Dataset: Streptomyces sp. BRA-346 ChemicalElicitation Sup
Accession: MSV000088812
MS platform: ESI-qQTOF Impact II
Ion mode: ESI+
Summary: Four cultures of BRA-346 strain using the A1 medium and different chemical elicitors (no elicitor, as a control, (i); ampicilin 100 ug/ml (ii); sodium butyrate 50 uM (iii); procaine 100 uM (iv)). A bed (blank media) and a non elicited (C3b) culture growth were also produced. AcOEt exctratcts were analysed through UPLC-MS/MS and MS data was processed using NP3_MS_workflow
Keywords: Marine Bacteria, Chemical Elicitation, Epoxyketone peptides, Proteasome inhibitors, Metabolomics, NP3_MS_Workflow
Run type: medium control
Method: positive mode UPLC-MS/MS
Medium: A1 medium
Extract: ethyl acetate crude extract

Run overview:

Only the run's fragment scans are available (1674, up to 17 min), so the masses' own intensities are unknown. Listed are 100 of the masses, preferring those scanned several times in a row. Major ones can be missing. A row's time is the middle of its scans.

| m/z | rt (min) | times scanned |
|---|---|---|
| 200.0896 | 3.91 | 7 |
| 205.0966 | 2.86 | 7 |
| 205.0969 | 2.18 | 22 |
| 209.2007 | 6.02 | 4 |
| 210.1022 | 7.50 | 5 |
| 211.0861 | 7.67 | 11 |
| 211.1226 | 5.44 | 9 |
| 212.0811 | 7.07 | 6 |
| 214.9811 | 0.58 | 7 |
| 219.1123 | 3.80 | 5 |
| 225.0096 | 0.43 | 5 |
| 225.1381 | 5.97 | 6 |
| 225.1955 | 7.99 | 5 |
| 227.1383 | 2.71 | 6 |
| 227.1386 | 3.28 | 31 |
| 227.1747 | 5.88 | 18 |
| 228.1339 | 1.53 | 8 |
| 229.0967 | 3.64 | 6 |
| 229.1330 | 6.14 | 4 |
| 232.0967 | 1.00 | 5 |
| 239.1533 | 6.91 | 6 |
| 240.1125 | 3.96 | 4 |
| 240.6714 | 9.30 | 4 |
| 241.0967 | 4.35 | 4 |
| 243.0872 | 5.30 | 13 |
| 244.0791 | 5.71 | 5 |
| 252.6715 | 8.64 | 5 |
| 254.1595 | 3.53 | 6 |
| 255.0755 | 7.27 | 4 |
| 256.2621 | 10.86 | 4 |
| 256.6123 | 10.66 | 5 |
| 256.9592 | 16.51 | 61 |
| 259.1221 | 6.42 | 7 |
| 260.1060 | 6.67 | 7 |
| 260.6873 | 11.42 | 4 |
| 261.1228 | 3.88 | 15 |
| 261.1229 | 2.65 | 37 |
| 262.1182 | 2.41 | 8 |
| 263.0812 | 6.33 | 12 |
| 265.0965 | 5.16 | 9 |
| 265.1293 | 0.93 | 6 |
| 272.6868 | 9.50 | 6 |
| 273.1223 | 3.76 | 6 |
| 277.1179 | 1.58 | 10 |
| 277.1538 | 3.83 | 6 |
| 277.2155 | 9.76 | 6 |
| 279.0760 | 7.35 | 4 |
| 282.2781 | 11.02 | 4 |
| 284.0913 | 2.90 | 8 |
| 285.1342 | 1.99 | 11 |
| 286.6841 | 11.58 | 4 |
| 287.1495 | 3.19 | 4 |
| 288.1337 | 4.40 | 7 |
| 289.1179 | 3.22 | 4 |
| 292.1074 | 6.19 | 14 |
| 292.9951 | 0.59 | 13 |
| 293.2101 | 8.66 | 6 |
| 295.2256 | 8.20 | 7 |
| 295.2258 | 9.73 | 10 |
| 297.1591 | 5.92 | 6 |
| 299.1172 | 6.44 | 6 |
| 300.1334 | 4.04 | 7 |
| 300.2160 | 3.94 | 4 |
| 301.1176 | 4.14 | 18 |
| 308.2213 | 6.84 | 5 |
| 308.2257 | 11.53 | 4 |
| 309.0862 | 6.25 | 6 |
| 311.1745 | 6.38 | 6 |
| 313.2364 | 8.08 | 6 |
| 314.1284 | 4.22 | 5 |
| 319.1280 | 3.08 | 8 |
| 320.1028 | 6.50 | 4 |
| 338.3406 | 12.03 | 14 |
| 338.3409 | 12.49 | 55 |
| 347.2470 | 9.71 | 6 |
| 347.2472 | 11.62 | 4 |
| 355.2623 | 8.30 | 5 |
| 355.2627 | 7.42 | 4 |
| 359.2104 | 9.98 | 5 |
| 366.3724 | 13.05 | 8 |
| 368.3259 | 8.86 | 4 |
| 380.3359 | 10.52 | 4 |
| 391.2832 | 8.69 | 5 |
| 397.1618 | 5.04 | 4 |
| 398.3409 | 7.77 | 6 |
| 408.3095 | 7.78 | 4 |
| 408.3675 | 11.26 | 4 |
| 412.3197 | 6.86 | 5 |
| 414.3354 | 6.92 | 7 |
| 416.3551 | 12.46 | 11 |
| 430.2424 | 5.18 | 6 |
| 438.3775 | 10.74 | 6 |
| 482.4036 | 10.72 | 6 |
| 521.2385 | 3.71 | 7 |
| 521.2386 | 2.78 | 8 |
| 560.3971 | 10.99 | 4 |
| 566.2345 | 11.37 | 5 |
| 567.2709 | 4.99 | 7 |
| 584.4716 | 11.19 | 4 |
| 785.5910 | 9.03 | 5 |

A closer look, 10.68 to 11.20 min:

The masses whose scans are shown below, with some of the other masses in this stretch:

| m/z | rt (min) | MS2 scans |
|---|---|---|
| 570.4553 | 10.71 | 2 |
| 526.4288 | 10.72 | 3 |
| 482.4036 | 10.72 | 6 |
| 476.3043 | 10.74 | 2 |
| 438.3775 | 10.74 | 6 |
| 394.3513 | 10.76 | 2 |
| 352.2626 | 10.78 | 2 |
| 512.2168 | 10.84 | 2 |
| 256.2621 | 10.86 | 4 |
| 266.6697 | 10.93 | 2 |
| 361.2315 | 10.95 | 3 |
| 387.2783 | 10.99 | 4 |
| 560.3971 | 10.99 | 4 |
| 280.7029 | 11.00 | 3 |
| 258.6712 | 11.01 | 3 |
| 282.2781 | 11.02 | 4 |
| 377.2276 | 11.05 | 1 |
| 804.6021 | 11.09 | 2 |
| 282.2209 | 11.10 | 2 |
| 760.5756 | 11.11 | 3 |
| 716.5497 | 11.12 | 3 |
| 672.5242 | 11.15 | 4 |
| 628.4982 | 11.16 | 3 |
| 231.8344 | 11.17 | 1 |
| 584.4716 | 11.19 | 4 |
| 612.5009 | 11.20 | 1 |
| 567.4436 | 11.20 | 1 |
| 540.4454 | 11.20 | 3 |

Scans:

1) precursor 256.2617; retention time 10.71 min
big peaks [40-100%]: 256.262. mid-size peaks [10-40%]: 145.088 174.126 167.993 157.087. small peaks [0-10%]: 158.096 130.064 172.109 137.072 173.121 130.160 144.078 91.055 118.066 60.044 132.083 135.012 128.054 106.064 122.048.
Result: By mass alone: 60.044 C2H6NO+.

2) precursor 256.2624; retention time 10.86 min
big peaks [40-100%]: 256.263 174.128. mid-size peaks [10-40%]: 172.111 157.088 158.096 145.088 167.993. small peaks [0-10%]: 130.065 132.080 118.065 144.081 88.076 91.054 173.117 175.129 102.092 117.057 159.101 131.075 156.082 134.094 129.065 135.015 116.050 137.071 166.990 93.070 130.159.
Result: By mass alone: 102.092 C5H12NO+, 88.076 C4H10NO+.

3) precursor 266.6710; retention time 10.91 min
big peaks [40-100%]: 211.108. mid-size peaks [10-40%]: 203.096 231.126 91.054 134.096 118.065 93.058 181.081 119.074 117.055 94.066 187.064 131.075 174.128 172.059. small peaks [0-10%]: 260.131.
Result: Unknown.

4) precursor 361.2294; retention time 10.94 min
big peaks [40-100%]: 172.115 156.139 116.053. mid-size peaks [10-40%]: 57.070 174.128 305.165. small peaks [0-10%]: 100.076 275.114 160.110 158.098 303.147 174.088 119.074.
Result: By mass alone: 174.128 C12H16N+, 57.070 C4H9+.

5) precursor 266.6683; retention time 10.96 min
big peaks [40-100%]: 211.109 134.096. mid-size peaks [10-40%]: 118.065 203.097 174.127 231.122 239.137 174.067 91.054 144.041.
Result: No confident match or formula.

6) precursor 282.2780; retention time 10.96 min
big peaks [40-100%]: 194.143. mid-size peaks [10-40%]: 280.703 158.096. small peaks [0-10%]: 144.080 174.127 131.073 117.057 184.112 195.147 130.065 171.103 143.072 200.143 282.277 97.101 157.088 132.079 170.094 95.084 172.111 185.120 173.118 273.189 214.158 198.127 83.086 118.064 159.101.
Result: The ion is C18H36NO+. This scan alone may not settle the call. Some main peaks are unassigned, so the spectrum may be mixed.

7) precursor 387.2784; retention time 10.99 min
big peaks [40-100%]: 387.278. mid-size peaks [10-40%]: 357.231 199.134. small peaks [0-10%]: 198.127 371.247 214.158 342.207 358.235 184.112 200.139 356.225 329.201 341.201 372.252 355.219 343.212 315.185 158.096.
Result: Precursor ion composition C27H35N2+; no structure assigned.
Annotated peaks: 184.112: C13H14N+ | 198.127: C14H16N+ | 199.134: C14H17N+• | 214.158: C15H20N+ | 315.185: C22H23N2+ (C5H12 lost) | 329.201: C23H25N2+ (C4H10 lost) | 357.231: C25H29N2+ (C2H6 lost) | 371.247: C26H31N2+ (CH4 lost) | 387.278: C27H35N2+ (precursor)

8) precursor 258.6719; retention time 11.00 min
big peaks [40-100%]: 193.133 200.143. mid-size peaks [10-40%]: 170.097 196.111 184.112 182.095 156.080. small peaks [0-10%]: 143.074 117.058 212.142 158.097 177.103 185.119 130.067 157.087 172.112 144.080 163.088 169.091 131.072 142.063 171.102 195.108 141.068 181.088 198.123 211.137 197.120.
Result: Not annotated.

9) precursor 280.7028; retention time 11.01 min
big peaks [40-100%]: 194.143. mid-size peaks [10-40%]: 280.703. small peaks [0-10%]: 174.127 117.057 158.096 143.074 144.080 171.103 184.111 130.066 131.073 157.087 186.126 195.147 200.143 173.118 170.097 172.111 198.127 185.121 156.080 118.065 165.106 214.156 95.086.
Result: No confident match or formula.

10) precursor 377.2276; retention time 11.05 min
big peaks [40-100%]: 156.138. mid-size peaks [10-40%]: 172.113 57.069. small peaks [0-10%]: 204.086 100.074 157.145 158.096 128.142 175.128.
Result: By mass alone: 158.096 C11H12N+, 57.069 C4H9+.

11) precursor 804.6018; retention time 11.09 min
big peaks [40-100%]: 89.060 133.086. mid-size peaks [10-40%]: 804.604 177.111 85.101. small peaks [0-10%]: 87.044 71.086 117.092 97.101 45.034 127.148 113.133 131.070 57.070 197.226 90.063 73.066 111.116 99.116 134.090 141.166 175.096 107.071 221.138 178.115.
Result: Ion C40H86NO14+, likely [M+NH4]+ of C40H82O14; structure open. (p = 0.92). Class: Organooxygen compounds.
Annotated peaks: 45.034: C2H5O+ | 71.086: C5H11+ | 85.101: C6H13+ | 87.044: C4H7O2+ | 89.060: C4H9O2+ | 97.101: C7H13+ | 127.148: C9H19+ | 133.086: C6H13O3+ | 177.111: C8H17O4+ | 804.604: C40H86NO14+ (precursor)
Ranked candidates for C40H82O14 [M+NH4]+: CCCCCCCCCCCCCCOCCOCCOCCOCCOCCOCCOCCOCCOCCOCCOCCOCCOCCO 49% | something else 51%

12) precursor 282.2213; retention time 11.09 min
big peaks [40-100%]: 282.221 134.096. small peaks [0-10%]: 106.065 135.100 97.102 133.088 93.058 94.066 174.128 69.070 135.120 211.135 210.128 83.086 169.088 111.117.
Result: [M+H]+ of C20H27N; best candidate, uncertain: N-phenyl-4-(2,4,4-trimethylpentan-2-yl)aniline, CC(C)(C)CC(C)(C)c1ccc(Nc2ccccc2)cc1. (p = 0.56).
Annotated peaks: 97.102: C7H13+ | 106.065: C7H8N+ | 134.096: C9H12N+ | 282.221: C20H28N+ (precursor)
Ranked candidates for C20H27N [M+H]+: N-phenyl-4-(2,4,4-trimethylpentan-2-yl)aniline, CC(C)(C)CC(C)(C)c1ccc(Nc2ccccc2)cc1 56% | DBDPA, CC(C)(C)c1ccc(Nc2ccc(C(C)(C)C)cc2)cc1 10% | 4-(2-methylheptan-2-yl)-N-phenylaniline, CCCCCC(C)(C)c1ccc(Nc2ccccc2)cc1 6% | something else 28%

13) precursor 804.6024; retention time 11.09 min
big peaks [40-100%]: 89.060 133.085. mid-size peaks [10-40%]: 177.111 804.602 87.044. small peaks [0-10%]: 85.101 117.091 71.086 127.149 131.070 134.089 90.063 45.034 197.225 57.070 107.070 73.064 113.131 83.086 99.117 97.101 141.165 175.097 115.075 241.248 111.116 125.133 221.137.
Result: Ion C40H86NO14+, likely [M+NH4]+ of C40H82O14; structure open. (p = 0.92). Class: Organooxygen compounds.
Annotated peaks: 71.086: C5H11+ | 85.101: C6H13+ | 87.044: C4H7O2+ | 89.060: C4H9O2+ | 117.091: C6H13O2+ | 133.085: C6H13O3+ | 177.111: C8H17O4+ | 804.602: C40H86NO14+ (precursor)
Ranked candidates for C40H82O14 [M+NH4]+: CCCCCCCCCCCCCCOCCOCCOCCOCCOCCOCCOCCOCCOCCOCCOCCOCCOCCO 49% | something else 51%

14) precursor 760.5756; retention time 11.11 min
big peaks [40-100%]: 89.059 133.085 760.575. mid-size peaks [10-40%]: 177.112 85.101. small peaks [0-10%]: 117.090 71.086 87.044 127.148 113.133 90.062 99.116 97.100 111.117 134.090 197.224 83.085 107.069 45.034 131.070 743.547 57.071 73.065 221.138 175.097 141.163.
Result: Ion C38H82NO13+, likely [M+NH4]+ of C38H78O13; structure open. (p = 0.96). Class: Organooxygen compounds.
Annotated peaks: 71.086: C5H11+ | 85.101: C6H13+ | 87.044: C4H7O2+ | 89.059: C4H9O2+ | 117.090: C6H13O2+ | 133.085: C6H13O3+ | 177.112: C8H17O4+ | 760.575: C38H82NO13+ (precursor)

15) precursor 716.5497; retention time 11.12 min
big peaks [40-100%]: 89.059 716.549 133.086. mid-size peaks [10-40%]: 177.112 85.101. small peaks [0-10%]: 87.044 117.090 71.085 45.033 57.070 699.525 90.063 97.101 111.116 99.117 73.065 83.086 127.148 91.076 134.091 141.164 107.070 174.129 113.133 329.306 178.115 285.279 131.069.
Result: [M+NH4]+ of C36H74O12; a weak lead is CCCCCCCCCCCCCCOCCOCCOCCOCCOCCOCCOCCOCCOCCOCCOCCO or something close to it. (p = 0.55).
Annotated peaks: 45.033: C2H5O+ | 57.070: C4H9+ | 71.085: C5H11+ | 85.101: C6H13+ | 87.044: C4H7O2+ | 89.059: C4H9O2+ | 117.090: C6H13O2+ | 133.086: C6H13O3+ | 177.112: C8H17O4+ | 716.549: C36H78NO12+ (precursor)

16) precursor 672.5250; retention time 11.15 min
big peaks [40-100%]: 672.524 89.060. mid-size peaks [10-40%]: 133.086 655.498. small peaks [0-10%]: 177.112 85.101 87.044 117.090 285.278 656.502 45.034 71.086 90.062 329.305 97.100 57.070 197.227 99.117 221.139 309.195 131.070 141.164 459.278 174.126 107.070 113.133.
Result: Ion C34H74NO11+, likely [M+NH4]+ of C34H70O11; structure open. (p = 0.88). Class: Organooxygen compounds.
Annotated peaks: 85.101: C6H13+ | 87.044: C4H7O2+ | 89.060: C4H9O2+ | 117.090: C6H13O2+ | 133.086: C6H13O3+ | 177.112: C8H17O4+ | 285.278: C18H37O2+ | 655.498: C34H71O11+ (NH3 lost) | 672.524: C34H74NO11+ (precursor)
Ranked candidates for C34H70O11 [M+NH4]+: CCCCCCCCCCCCCCOCCOCCOCCOCCOCCOCCOCCOCCOCCOCCO 28% | CCCCCCCCCCCCC(C)OCCOCCOCCOCCOCCOCCOCCOCCOCCOCCO (in silico) 5% | something else 67%

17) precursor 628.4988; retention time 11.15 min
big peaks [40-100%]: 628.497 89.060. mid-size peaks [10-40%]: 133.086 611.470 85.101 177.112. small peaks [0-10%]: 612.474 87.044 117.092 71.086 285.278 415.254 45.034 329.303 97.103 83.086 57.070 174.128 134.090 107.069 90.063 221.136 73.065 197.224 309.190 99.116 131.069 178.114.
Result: Level 3: related to the [M+NH4]+ ion of Polidocanol, CCCCCCCCCCCCOCCOCCOCCOCCOCCOCCOCCOCCOCCO, with +C2H4 (+28.0313 Da). That gives C32H66O10 ([M+NH4]+). Probably C2H4 more (chain two carbons longer, or two methyls); the site is not known. The link is tentative.
Annotated peaks: 45.034: C2H5O+ | 57.070: C4H9+ | 71.086: C5H11+ | 73.065: C4H9O+ | 83.086: C6H11+ | 85.101: C6H13+ | 87.044: C4H7O2+ | 89.060: C4H9O2+ | 99.116: C7H15+ | 117.092: C6H13O2+ | 133.086: C6H13O3+ | 177.112: C8H17O4+ | 285.278: C18H37O2+ | 309.190: C14H29O7+ | 329.303: C20H41O3+ | 415.254: C18H39O10+ | 611.470: C32H67O10+ (NH3 lost) | 628.497: C32H70NO10+ (precursor)

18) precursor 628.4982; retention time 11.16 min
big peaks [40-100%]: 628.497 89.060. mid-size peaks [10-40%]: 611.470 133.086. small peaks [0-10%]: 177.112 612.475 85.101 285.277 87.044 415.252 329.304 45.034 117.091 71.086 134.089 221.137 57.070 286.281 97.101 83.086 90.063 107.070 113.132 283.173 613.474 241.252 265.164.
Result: Level 3: related to the [M+NH4]+ ion of Polidocanol, CCCCCCCCCCCCOCCOCCOCCOCCOCCOCCOCCOCCOCCO, with +C2H4 (+28.0313 Da). That gives C32H66O10 ([M+NH4]+). Reads as C2H4 more (chain two carbons longer, or two methyls). The formula is firmer than the structure.
Annotated peaks: 45.034: C2H5O+ | 57.070: C4H9+ | 71.086: C5H11+ | 83.086: C6H11+ | 85.101: C6H13+ | 87.044: C4H7O2+ | 89.060: C4H9O2+ | 97.101: C7H13+ | 107.070: C4H11O3+ | 113.132: C8H17+ | 117.091: C6H13O2+ | 133.086: C6H13O3+ | 177.112: C8H17O4+ | 221.137: C10H21O5+ | 241.252: C16H33O+ | 265.164: C12H25O6+ | 283.173: C12H27O7+ | 285.277: C18H37O2+ | 329.304: C20H41O3+ | 415.252: C18H39O10+ | 611.470: C32H67O10+ (NH3 lost) | 628.497: C32H70NO10+ (precursor)

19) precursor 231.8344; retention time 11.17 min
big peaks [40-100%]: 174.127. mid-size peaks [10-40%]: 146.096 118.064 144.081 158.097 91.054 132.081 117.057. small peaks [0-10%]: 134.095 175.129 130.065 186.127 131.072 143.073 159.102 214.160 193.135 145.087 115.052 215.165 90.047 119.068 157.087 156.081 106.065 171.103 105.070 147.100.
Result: No annotation.

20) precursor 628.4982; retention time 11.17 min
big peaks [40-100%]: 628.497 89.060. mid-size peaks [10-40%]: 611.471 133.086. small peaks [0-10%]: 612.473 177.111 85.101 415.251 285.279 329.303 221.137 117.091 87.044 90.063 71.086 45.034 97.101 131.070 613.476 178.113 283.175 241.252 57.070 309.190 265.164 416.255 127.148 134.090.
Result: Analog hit: Polidocanol | CCCCCCCCCCCCOCCOCCOCCOCCOCCOCCOCCOCCOCCO | [M+NH4]+ | delta +28.0313 | +C2H4. So [M+NH4]+ of C32H66O10. The formula is firmer than the structure.
Annotated peaks: 45.034: C2H5O+ | 57.070: C4H9+ | 85.101: C6H13+ | 87.044: C4H7O2+ | 89.060: C4H9O2+ | 97.101: C7H13+ | 117.091: C6H13O2+ | 127.148: C9H19+ | 131.070: C6H11O3+ | 133.086: C6H13O3+ | 177.111: C8H17O4+ | 221.137: C10H21O5+ | 241.252: C16H33O+ | 265.164: C12H25O6+ | 283.175: C12H27O7+ | 285.279: C18H37O2+ | 309.190: C14H29O7+ | 329.303: C20H41O3+ | 415.251: C18H39O10+ | 611.471: C32H67O10+ (NH3 lost) | 628.497: C32H70NO10+ (precursor)

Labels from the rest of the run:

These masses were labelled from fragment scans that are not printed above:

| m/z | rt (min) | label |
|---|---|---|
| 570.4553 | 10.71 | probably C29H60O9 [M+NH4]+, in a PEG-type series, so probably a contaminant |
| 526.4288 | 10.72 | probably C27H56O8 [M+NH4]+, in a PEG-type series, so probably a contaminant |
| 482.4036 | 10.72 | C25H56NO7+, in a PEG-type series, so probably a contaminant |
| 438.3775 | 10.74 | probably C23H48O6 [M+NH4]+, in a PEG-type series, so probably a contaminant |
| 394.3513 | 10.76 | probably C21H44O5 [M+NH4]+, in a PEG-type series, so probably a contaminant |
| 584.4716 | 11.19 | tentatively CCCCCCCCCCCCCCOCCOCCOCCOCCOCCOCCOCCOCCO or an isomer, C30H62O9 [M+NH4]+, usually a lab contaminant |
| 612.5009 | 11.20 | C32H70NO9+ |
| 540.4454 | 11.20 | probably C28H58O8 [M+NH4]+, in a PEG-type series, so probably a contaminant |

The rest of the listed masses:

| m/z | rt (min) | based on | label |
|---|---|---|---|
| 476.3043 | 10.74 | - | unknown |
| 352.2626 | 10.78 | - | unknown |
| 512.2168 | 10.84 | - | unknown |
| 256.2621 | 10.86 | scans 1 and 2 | unknown |
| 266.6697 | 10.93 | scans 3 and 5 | unknown |
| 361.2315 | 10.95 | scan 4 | unknown |
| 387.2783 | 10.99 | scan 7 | C27H35N2+ |
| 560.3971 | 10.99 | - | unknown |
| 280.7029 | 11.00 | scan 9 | unknown |
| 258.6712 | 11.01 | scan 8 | unknown |
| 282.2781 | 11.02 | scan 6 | probably C18H36NO+ (the spectrum may be mixed) |
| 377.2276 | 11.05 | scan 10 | unknown |
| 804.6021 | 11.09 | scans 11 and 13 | probably C40H82O14 [M+NH4]+, in a PEG-type series, so probably a contaminant |
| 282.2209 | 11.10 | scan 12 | tentatively N-phenyl-4-(2,4,4-trimethylpentan-2-yl)aniline, C20H27N [M+H]+, usually a lab contaminant |
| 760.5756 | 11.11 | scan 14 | probably C38H78O13 [M+NH4]+, in a PEG-type series, so probably a contaminant |
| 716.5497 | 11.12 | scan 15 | tentatively CCCCCCCCCCCCCCOCCOCCOCCOCCOCCOCCOCCOCCOCCOCCOCCO or an isomer, C36H74O12 [M+NH4]+, usually a lab contaminant |
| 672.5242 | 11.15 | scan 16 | probably C34H70O11 [M+NH4]+, in a PEG-type series, so probably a contaminant |
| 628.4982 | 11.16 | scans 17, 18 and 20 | probably C32H66O10 [M+NH4]+, in a PEG-type series, so probably a contaminant |
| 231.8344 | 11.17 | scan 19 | unknown |
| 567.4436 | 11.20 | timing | probably [M+H]+ of the molecule that gives 584.4716 (tentatively CCCCCCCCCCCCCCOCCOCCOCCOCCOCCOCCOCCOCCO or an isomer), usually a lab contaminant |

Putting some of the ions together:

- At 11.19 min, 2 masses probably come from one molecule, tentatively CCCCCCCCCCCCCCOCCOCCOCCOCCOCCOCCOCCOCCO or an isomer (C30H62O9), usually a lab contaminant: 584.4716 [M+NH4]+ and 567.4436 [M+H]+.